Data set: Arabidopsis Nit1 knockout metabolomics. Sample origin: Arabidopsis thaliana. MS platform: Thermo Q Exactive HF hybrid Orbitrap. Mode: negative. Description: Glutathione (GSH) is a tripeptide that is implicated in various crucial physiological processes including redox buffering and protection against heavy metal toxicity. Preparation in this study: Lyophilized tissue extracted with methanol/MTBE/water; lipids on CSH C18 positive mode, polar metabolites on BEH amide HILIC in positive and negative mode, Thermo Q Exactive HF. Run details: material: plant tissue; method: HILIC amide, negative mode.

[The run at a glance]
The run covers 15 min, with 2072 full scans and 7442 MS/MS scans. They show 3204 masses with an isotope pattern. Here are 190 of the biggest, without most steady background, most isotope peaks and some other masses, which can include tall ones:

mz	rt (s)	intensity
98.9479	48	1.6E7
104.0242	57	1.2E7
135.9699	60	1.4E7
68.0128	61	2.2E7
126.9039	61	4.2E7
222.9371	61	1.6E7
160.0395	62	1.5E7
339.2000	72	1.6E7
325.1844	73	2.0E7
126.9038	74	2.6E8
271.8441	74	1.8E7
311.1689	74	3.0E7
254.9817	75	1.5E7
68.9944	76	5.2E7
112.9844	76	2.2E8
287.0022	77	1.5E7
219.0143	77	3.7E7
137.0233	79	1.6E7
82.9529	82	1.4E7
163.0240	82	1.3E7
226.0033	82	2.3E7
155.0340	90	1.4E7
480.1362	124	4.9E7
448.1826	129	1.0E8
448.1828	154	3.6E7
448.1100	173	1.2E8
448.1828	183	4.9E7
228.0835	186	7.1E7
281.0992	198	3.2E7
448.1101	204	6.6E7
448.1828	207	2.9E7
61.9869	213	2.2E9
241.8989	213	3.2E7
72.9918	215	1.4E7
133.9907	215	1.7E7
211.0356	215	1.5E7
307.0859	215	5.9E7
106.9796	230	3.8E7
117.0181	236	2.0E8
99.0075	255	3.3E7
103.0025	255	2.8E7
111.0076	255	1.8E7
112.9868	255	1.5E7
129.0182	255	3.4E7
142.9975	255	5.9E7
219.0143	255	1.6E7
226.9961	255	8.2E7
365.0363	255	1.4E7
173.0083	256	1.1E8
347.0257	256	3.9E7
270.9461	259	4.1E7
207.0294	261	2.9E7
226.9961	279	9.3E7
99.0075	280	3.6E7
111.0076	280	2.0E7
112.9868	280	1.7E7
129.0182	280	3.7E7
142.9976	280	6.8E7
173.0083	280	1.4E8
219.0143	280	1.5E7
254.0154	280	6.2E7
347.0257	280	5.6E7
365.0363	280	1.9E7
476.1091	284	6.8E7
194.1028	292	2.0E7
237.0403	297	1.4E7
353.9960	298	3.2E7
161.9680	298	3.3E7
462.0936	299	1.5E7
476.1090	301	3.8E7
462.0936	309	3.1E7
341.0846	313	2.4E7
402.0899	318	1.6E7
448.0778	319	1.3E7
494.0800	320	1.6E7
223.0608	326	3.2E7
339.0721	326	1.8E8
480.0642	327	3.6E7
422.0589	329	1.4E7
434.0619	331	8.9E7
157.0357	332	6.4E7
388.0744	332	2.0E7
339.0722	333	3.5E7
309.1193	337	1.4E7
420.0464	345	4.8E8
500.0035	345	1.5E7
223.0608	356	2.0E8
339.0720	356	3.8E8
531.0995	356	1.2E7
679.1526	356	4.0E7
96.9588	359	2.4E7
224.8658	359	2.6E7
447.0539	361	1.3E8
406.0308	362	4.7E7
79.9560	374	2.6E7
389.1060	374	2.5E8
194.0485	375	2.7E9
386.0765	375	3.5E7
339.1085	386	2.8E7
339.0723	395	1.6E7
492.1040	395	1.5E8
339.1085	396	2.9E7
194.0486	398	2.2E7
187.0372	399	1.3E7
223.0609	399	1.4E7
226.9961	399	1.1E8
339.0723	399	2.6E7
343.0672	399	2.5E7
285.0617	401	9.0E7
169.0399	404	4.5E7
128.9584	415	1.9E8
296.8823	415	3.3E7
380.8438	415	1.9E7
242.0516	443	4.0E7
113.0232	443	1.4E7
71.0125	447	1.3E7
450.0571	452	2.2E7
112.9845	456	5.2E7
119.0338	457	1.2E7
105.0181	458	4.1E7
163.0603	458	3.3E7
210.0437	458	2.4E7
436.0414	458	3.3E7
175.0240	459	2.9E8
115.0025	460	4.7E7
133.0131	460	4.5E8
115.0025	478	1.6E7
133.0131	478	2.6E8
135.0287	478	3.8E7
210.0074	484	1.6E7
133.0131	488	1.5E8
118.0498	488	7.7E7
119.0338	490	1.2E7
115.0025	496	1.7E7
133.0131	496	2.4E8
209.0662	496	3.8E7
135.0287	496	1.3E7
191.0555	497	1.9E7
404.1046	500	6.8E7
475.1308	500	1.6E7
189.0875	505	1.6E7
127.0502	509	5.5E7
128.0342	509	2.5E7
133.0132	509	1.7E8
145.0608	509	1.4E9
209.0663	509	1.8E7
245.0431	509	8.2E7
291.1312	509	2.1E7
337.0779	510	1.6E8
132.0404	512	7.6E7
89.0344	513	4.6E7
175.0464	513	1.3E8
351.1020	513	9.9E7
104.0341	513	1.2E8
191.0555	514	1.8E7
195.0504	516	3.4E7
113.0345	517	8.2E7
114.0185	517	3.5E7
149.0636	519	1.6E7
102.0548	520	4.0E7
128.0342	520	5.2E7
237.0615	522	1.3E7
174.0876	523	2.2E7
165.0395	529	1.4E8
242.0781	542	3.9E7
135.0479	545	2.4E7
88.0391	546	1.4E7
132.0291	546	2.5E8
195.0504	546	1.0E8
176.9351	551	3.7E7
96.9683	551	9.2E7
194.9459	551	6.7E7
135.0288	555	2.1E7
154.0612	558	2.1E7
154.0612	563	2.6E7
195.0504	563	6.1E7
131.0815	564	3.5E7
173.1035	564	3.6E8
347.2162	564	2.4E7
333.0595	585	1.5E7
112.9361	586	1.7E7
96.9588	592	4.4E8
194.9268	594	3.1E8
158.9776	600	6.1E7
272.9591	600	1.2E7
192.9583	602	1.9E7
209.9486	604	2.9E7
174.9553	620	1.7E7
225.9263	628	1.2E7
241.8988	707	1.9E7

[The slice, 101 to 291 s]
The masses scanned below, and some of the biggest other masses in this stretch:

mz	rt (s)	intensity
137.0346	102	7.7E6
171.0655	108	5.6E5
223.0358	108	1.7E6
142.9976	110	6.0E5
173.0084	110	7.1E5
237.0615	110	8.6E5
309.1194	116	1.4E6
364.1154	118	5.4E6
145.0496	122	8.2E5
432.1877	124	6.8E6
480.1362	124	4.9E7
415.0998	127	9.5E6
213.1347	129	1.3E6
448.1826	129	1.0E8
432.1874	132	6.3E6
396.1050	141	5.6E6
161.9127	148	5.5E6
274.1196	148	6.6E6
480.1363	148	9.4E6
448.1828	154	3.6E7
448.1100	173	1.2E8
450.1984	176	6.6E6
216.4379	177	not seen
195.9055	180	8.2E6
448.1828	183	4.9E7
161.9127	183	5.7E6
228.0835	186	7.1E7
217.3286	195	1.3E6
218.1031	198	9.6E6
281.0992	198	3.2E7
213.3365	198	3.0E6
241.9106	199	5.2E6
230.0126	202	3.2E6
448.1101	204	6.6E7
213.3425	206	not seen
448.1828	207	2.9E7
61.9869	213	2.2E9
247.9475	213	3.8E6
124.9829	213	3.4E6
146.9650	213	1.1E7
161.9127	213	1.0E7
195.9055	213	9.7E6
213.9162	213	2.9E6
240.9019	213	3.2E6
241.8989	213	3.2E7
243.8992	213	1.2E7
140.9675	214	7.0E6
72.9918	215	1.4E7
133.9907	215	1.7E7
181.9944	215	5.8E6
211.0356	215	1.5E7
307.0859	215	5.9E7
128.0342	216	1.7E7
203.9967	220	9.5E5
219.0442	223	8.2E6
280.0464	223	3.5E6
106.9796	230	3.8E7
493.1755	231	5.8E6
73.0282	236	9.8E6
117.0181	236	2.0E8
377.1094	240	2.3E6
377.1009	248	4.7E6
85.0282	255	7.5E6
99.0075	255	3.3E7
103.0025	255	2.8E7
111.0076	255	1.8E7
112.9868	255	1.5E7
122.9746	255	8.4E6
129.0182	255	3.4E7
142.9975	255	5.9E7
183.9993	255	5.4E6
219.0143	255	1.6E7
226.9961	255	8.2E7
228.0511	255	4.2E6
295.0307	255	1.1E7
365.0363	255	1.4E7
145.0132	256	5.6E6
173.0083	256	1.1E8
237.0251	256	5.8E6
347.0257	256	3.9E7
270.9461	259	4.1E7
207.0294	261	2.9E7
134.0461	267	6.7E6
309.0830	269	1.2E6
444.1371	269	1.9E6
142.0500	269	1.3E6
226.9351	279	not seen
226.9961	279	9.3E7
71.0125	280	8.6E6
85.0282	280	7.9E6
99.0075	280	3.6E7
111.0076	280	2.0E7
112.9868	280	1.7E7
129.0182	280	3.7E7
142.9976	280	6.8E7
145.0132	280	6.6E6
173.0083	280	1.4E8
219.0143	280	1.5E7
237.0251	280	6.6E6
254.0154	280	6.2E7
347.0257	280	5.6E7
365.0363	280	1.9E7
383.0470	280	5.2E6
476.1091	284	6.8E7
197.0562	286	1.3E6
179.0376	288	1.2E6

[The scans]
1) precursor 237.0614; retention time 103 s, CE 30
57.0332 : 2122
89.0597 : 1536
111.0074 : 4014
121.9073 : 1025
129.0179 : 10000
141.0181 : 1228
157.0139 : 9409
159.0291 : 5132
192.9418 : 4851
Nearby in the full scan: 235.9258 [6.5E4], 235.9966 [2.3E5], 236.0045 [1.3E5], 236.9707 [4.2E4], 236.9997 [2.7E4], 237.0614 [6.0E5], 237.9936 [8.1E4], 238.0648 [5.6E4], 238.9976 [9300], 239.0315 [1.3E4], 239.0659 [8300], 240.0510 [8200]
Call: The ion is C8H13O8-. Confidence 0.99.
Peak assignments: 57.0332 = C3H5O-; 89.0597 = C4H9O2-; 111.0074 = C5H3O3-; 129.0179 = C5H5O4-; 141.0181 = C6H5O4-; 157.0139 = C6H5O5-; 159.0291 = C6H7O5-

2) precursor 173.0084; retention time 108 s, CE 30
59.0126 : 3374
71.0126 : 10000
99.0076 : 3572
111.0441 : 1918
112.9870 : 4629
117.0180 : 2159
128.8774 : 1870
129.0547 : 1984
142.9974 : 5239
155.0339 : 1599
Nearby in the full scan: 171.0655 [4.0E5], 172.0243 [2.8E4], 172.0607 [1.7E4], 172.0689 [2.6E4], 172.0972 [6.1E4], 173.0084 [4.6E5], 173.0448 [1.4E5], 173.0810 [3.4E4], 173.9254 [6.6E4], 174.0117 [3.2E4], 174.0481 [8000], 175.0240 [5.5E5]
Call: Formula C6H6O6, ion [M-H]-. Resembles Dehydroascorbic acid (C(O)C(O)C1OC(=O)C(=O)C1=O) but not peak for peak; possibly an isomer.
Peak assignments: 59.0126 = C2H3O2-; 71.0126 = C3H3O2-; 99.0076 = C4H3O3-; 112.9870 = C4HO4-; 142.9974 = C5H3O5-

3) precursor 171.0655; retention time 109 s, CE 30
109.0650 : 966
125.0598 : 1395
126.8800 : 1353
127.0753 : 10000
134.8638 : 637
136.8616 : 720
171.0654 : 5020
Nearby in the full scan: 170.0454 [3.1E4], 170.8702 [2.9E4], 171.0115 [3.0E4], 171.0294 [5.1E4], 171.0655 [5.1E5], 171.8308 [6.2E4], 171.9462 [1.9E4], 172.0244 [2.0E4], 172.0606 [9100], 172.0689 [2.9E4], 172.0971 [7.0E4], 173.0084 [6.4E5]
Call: The ion is C8H11O4-. Confidence 0.91.
Peak assignments: 109.0650 = C7H9O-; 125.0598 = C7H9O2-; 127.0753 = C7H11O2-; 171.0654 = C8H11O4- (precursor)

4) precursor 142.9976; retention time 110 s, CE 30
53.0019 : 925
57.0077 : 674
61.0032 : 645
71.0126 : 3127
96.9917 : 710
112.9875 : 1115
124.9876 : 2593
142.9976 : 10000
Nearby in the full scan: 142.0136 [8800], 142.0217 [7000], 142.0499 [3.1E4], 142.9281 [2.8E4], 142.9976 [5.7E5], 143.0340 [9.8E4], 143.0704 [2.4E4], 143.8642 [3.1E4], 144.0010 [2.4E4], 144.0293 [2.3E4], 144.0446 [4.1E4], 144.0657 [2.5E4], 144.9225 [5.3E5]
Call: The ion is C5H3O5-. Confidence 0.91.
Peak assignments: 53.0019 = C3HO-; 71.0126 = C3H3O2-; 96.9917 = C4HO3-; 112.9875 = C4HO4-; 142.9976 = C5H3O5- (precursor)

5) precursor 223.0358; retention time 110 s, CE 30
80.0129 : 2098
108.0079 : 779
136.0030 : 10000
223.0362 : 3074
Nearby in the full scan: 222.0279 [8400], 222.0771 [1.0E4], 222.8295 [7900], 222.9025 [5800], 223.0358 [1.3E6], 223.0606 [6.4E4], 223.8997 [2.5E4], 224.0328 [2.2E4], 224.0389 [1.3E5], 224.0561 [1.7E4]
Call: Ion formula probably C9H7N2O5-. Confidence 0.55.
Peak assignments: 80.0129 = C4H2NO-; 223.0362 = C9H7N2O5- (precursor)

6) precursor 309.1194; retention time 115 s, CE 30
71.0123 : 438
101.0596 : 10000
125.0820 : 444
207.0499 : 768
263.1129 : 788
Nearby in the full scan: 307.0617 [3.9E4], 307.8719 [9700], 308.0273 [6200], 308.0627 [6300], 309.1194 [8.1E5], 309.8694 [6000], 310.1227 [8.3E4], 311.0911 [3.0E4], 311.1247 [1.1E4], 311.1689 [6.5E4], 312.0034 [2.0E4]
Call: The ion is C12H21O9-. Confidence 0.94.
Peak assignments: 71.0123 = C3H3O2-; 101.0596 = C5H9O2-; 207.0499 = C7H11O7-; 263.1129 = C11H19O7-

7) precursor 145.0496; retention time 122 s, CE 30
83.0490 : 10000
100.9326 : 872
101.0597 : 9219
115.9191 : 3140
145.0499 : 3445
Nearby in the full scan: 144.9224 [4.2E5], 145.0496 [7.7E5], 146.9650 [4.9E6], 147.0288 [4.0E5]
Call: The ion is C6H9O4-. Confidence 1.00. Class: Fatty Acyls.
Peak assignments: 83.0490 = C5H7O-; 101.0597 = C5H9O2-; 145.0499 = C6H9O4- (precursor)

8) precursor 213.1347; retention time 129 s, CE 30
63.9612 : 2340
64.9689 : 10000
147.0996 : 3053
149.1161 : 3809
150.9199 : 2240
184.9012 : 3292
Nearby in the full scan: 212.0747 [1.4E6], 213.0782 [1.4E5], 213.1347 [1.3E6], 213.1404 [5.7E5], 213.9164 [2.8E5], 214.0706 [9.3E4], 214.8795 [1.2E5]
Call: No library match. No formula scored well. Precursor loses CH2O2 + H2O to 149.1161.

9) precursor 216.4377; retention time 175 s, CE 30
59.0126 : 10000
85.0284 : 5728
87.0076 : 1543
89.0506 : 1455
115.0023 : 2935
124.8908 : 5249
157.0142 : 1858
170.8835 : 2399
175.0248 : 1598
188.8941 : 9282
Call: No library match. No formula scored well.

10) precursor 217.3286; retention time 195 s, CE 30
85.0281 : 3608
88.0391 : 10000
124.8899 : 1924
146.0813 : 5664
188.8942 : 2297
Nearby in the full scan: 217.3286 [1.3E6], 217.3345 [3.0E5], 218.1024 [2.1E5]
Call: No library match. No formula scored well.

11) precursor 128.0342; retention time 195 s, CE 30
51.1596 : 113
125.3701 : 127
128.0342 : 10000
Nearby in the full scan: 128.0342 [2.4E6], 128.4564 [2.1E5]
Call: Ion formula probably C5H6NO3-. This scan alone may not settle the call.

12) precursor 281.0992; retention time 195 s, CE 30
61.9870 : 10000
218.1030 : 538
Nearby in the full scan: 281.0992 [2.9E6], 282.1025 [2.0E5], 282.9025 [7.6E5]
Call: The ion is C9H17N2O8-. Confidence 0.96.

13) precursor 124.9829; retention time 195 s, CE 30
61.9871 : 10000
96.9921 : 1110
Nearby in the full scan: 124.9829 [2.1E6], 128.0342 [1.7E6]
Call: Reads as inorganic or metal-containing ion. This scan alone may not settle the call. Confidence 0.77.

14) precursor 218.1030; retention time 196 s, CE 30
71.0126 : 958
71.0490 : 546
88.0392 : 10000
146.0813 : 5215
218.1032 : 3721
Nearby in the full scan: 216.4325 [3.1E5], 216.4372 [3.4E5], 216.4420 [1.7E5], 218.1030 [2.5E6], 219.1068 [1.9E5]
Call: [M-H]- of pantothenic acid (C9H17NO5); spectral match. CC(C)(CO)C(O)C(=O)NCCC(=O)O.
Peak assignments: 71.0126 = C3H3O2-; 71.0490 = C4H7O- from *C(C)(C)CO; 88.0392 = C3H6NO2-; 146.0813 = C6H12NO3- from *NC(=O)C(O)C(C)(C)CO; 218.1032 = C9H16NO5- (precursor)

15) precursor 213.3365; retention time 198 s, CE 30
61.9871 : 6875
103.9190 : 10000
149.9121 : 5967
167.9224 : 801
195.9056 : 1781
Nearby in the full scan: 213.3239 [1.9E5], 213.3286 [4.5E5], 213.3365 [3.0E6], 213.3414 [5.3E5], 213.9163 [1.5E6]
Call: Reads as inorganic or metal-containing ion. This scan alone may not settle the call. Confidence 0.55.

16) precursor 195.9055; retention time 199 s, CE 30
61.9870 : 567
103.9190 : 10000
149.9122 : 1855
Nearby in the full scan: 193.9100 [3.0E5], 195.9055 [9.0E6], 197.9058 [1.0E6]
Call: Reads as inorganic or metal-containing ion. Confidence 0.80.

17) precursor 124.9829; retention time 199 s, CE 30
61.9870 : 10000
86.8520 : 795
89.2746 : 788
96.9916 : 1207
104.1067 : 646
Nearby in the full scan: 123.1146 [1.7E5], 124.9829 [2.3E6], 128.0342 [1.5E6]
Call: Reads as inorganic or metal-containing ion. This scan alone may not settle the call. Confidence 0.78.

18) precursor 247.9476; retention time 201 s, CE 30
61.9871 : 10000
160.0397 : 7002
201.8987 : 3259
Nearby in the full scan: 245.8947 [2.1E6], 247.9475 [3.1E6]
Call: Reads as inorganic or metal-containing ion. Confidence 0.80.

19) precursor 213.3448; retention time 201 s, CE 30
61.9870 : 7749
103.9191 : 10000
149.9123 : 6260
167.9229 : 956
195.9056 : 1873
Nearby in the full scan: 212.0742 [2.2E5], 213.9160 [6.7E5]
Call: Reads as inorganic or metal-containing ion. Confidence 0.80.

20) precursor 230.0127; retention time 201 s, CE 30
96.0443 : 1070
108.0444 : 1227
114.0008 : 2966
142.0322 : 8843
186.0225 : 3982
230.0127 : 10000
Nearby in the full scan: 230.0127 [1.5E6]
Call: Tentatively O=C(O)C1CSC2(C(=O)O)CCC(=O)N12 (C8H9NO5S, [M-H]-). Confidence 0.54. Class: Carboxylic acids and derivatives.
Structure candidates for C8H9NO5S [M-H]-, most likely first: 54% O=C(O)C1CSC2(C(=O)O)CCC(=O)N12; 46% something else
Peak assignments: 96.0443 = C5H6NO-; 108.0444 = C6H6NO-; 114.0008 = C4H4NOS-; 142.0322 = C6H8NOS-; 186.0225 = C7H8NO3S-; 230.0127 = C8H8NO5S- (precursor)

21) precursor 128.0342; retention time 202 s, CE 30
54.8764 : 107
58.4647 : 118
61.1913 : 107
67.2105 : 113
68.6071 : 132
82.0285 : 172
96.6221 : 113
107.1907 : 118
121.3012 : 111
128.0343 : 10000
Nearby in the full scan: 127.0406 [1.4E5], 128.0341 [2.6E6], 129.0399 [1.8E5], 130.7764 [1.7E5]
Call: Ion formula probably C5H6NO3-. This scan alone may not settle the call.

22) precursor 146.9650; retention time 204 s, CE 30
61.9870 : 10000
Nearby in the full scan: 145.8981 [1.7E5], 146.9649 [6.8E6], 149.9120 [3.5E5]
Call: Reads as inorganic or metal-containing ion. This scan alone may not settle the call. Confidence 0.70.

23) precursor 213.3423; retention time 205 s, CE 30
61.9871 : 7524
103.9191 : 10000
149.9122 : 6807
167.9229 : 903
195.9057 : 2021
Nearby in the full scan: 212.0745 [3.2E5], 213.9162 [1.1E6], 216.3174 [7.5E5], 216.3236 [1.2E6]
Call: Reads as inorganic or metal-containing ion. Confidence 0.80.

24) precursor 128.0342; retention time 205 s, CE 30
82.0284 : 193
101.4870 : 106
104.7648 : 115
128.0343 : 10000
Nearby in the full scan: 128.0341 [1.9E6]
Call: Ion formula probably C5H6NO3-. This scan alone may not settle the call.

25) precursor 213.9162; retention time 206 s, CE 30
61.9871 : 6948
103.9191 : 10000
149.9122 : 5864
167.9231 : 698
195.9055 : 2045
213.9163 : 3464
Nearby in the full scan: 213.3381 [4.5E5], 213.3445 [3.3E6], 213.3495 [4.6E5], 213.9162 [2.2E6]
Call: Reads as inorganic or metal-containing ion. Confidence 0.80.

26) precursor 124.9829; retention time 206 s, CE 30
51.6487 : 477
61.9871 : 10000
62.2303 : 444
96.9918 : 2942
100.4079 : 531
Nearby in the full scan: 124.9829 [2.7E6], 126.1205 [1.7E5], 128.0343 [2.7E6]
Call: Reads as inorganic or metal-containing ion. This scan alone may not settle the call. Confidence 0.77.

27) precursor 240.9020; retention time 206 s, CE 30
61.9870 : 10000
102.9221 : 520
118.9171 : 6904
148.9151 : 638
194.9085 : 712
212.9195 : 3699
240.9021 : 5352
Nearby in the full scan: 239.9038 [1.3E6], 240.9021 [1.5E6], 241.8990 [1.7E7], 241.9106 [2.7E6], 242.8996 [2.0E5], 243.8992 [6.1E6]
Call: Reads as inorganic or metal-containing ion. Confidence 0.80.

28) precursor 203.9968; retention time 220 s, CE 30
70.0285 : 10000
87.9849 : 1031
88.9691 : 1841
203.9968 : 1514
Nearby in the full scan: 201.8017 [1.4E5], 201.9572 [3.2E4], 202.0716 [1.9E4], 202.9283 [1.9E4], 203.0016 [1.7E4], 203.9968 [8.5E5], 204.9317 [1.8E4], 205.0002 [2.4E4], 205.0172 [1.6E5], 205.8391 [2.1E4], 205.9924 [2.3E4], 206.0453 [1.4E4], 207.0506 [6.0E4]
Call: C6H6NO5S-; most likely C6H7NO5S as [M-H]-. No structure assigned. Confidence 0.98.
Peak assignments: 70.0285 = C3H4NO-; 87.9849 = C2H2NOS-; 88.9691 = C2HO2S-; 203.9968 = C6H6NO5S- (precursor)

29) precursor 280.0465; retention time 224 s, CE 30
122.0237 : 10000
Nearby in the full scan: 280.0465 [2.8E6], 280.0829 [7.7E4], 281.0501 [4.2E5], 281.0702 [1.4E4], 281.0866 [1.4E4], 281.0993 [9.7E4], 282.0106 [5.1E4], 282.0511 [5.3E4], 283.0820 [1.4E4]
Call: C12H10NO7-; most likely C12H11NO7 as [M-H]-. No structure assigned. Confidence 0.83. Class: Pyridines and derivatives.
Structure candidates for C12H11NO7 [M-H]-, most likely first: 46% O=C1OC(C(O)COC(=O)c2cccnc2)C(O)=C1O; 24% O=C1OC(C(O)CO)C(OC(=O)c2cccnc2)=C1O; 30% something else
Peak assignments: 122.0237 = C6H4NO2-

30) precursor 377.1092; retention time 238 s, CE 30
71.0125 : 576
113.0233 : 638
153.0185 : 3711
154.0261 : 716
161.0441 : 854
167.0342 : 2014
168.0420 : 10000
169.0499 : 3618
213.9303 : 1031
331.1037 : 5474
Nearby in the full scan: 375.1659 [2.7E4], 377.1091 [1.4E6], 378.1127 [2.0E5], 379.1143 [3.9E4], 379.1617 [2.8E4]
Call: The ion is C15H21O11-. Confidence 1.00.
Peak assignments: 71.0125 = C3H3O2-; 113.0233 = C5H5O3-; 153.0185 = C7H5O4-; 161.0441 = C6H9O5-; 167.0342 = C8H7O4-; 169.0499 = C8H9O4-

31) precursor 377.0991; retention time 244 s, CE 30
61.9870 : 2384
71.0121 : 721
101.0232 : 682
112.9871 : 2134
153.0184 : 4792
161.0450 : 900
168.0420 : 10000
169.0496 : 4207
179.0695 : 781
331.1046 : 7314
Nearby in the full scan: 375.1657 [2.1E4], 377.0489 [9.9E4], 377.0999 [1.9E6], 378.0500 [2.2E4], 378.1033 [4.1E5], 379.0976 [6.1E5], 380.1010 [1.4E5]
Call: Ion formula probably C16H22ClO8-. Confidence 0.77.
Peak assignments: 71.0121 = C3H3O2-; 101.0232 = C4H5O3-; 112.9871 = C4HO4-; 153.0184 = C7H5O4-; 161.0450 = C6H9O5-; 169.0496 = C8H9O4-; 179.0695 = C10H11O3-

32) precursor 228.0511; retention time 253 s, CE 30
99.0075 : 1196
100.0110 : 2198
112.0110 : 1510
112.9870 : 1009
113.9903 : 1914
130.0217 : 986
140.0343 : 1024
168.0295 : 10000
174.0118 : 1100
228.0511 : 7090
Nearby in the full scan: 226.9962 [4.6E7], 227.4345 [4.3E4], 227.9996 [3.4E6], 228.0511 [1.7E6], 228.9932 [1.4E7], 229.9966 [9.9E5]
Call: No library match. Ranked ion formulas (unconfirmed): C9H10NO6-, score 0.66. Top candidate: [M-H]- of C9H11NO6. If C9H10NO6-: assigned product ions: 168.0295 C7H6NO4-, 140.0343 C6H6NO3-, 112.9870 C4HO4-, 99.0075 C4H3O3-. Precursor loses C2H4O2 to 168.0295. The spectrum may be mixed.

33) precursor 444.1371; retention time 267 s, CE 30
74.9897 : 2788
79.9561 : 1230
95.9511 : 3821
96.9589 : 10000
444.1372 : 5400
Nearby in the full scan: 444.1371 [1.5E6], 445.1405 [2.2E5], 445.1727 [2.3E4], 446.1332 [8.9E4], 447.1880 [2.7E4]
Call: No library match. Ranked ion formulas (unconfirmed): C18H27N3O6PS-, score 0.24.

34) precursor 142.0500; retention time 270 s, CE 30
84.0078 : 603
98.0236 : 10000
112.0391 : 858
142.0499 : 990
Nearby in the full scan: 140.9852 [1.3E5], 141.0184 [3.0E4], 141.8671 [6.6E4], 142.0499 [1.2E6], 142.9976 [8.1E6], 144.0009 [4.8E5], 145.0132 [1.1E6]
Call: C6H8NO3-; most likely C6H9NO3 as [M-H]-. No structure assigned. Confidence 0.83.
Peak assignments: 84.0078 = C3H2NO2-; 98.0236 = C4H4NO2-; 112.0391 = C5H6NO2-; 142.0499 = C6H8NO3- (precursor)

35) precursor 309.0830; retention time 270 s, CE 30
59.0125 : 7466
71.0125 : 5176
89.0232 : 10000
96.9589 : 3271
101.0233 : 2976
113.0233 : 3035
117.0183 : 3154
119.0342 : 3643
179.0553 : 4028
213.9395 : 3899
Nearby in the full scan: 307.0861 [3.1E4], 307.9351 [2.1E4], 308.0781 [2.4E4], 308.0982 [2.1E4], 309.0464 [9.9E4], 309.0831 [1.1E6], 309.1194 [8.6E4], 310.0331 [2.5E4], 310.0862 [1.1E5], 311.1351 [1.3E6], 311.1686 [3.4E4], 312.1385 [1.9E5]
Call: C11H17O10-; most likely C11H18O10 as [M-H]-. No structure assigned. Confidence 0.71.
Peak assignments: 59.0125 = C2H3O2-; 71.0125 = C3H3O2-; 89.0232 = C3H5O3-; 101.0233 = C4H5O3-; 113.0233 = C5H5O3-; 117.0183 = C4H5O4-; 119.0342 = C4H7O4-; 179.0553 = C6H11O6-

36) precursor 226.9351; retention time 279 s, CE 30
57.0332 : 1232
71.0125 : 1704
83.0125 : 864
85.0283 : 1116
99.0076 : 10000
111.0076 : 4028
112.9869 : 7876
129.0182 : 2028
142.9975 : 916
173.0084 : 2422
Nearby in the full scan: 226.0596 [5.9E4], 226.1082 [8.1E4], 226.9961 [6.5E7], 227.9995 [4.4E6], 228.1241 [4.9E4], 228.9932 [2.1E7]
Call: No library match. No formula scored well. The spectrum may be mixed.

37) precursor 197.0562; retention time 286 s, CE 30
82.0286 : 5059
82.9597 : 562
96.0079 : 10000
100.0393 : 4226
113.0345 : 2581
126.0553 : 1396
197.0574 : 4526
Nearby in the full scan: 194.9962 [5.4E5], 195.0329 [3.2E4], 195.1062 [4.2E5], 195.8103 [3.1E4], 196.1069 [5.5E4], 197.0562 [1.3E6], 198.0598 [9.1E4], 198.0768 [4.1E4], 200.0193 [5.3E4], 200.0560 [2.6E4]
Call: Ion formula probably C8H9N2O4-. Confidence 0.86.
Peak assignments: 82.0286 = C4H4NO-; 96.0079 = C4H2NO2-; 100.0393 = C4H6NO2-; 113.0345 = C4H5N2O2-; 126.0553 = C6H8NO2-

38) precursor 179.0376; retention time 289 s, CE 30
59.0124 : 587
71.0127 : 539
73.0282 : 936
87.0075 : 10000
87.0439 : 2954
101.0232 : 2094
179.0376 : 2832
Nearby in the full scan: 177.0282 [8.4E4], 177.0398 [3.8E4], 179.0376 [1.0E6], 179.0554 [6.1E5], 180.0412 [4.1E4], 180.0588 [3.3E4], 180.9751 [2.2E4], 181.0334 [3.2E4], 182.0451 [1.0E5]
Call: C6H11O4S-; most likely C6H12O4S as [M-H]-. No structure assigned. Confidence 0.86. Class: Organooxygen compounds.
Structure candidates for C6H12O4S [M-H]-, most likely first: 43% 1,3,4-trihydroxy-5-methylsulfanylpentan-2-one, CSCC(O)C(O)C(=O)CO; 14% S5-methyl-5-thio-ribose, CSCC1OC(O)C(O)C1O; 6% 6-methylthiane-2,3,4,5-tetrol, CC1SC(O)C(O)C(O)C1O; 4% 5-methylsulfanylcyclopentane-1,2,3,4-tetrol, CSC1C(O)C(O)C(O)C1O; 4% 2-(hydroxymethyl)-5-methylsulfanyloxolane-3,4-diol, CSC1OC(CO)C(O)C1O; 29% something else
Peak assignments: 59.0124 = C2H3O2-; 71.0127 = C3H3O2-; 73.0282 = C3H5O2-; 87.0075 = C3H3O3-; 87.0439 = C4H7O2-; 101.0232 = C4H5O3-; 179.0376 = C6H11O4S- (precursor)

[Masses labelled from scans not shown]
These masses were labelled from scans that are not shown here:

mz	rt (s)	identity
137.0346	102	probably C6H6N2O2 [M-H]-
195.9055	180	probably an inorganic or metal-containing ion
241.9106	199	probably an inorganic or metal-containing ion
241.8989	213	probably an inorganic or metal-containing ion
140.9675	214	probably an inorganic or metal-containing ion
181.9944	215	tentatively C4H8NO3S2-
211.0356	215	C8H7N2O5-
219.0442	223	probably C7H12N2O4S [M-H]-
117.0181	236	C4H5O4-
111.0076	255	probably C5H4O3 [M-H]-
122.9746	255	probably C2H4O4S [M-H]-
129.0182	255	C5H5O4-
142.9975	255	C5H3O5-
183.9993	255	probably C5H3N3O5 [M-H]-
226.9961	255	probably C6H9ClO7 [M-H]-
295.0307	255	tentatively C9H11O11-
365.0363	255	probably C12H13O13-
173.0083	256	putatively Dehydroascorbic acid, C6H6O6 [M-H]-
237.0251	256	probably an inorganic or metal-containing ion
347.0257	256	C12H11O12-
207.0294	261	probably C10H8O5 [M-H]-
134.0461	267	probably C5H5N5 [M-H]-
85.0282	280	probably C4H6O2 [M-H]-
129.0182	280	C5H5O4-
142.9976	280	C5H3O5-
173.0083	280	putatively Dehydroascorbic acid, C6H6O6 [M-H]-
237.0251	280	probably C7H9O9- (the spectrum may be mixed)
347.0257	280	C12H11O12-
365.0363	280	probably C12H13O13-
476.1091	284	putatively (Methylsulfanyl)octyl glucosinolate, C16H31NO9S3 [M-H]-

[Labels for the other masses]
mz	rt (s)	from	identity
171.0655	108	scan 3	C8H11O4-
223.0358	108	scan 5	tentatively C9H7N2O5-
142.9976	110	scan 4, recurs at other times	C5H3O5- (perhaps background, or a peak's tail)
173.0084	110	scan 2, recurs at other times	tentatively Dehydroascorbic acid or an isomer, C6H6O6 [M-H]- (perhaps background, or a peak's tail)
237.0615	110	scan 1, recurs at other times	C8H13O8- (perhaps background, or a peak's tail)
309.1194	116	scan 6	C12H21O9-
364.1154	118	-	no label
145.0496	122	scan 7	C6H9O4-
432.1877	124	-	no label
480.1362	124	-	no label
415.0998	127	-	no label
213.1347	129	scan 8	no label
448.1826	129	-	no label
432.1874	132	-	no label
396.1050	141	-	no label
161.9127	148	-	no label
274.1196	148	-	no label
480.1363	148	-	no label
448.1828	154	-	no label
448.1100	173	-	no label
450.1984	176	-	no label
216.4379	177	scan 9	no label
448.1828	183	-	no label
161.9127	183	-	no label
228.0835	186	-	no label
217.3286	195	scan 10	no label
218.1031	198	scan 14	putatively pantothenic acid, C9H17NO5 [M-H]-
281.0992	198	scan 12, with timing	probably [M+NO3]- of the molecule that gives 218.1031 (putatively pantothenic acid)
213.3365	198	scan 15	probably an inorganic or metal-containing ion
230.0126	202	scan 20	tentatively O=C(O)C1CSC2(C(=O)O)CCC(=O)N12, C8H9NO5S [M-H]-
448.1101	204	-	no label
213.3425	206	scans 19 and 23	probably an inorganic or metal-containing ion (not in the survey scan, so doubtful)
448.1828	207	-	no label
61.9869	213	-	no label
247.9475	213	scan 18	probably an inorganic or metal-containing ion
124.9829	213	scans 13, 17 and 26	probably an inorganic or metal-containing ion
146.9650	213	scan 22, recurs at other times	probably an inorganic or metal-containing ion (perhaps background, or a peak's tail)
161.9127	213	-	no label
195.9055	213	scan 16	probably an inorganic or metal-containing ion
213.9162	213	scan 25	probably an inorganic or metal-containing ion
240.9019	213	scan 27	probably an inorganic or metal-containing ion
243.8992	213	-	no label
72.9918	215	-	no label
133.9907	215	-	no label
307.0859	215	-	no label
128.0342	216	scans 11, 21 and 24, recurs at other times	tentatively C5H6NO3- (perhaps background, or a peak's tail)
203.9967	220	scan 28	probably C6H7NO5S [M-H]-
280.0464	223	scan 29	probably C12H11NO7 [M-H]-
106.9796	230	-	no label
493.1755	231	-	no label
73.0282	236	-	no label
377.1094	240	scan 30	C15H21O11-
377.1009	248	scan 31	tentatively C16H22ClO8-
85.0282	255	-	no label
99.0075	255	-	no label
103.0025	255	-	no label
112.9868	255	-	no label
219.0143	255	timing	probably [M+HCOO]- of the molecule that gives 173.0083 (putatively Dehydroascorbic acid)
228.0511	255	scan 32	no label
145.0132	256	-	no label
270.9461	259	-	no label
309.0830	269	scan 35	probably C11H18O10 [M-H]-
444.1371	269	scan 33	no label
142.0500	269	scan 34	probably C6H9NO3 [M-H]-
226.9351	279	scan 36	no label
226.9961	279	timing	probably [M+Cl]- of the molecule that gives 237.0251 (C6H8O7)
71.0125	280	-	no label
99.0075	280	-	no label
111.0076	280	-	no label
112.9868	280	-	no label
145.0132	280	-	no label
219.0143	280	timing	probably [M+HCOO]- of the molecule that gives 173.0083 (putatively Dehydroascorbic acid)
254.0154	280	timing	probably [M+NO3]- of the molecule that gives 237.0251 (C6H8O7)
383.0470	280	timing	probably [2M-H]- of the molecule that gives 237.0251 (C6H8O7)
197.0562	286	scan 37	tentatively C8H9N2O4-
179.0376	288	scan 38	probably C6H12O4S [M-H]-

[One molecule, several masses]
- At 198 s, 2 masses probably come from one molecule, putatively pantothenic acid (C9H17NO5): 218.1031 [M-H]- and 281.0992 [M+NO3]-.
- At 256 s, 2 masses probably come from one molecule, putatively Dehydroascorbic acid (C6H6O6): 173.0083 [M-H]- and 219.0143 [M+HCOO]-.
- At 280 s, 2 masses probably come from one molecule, putatively Dehydroascorbic acid (C6H6O6): 173.0083 [M-H]- and 219.0143 [M+HCOO]-.
- At 280 s, 4 masses probably come from one molecule, C6H8O7: 237.0251 [M+HCOO]-, 226.9961 [M+Cl]-, 254.0154 [M+NO3]- and 383.0470 [2M-H]-.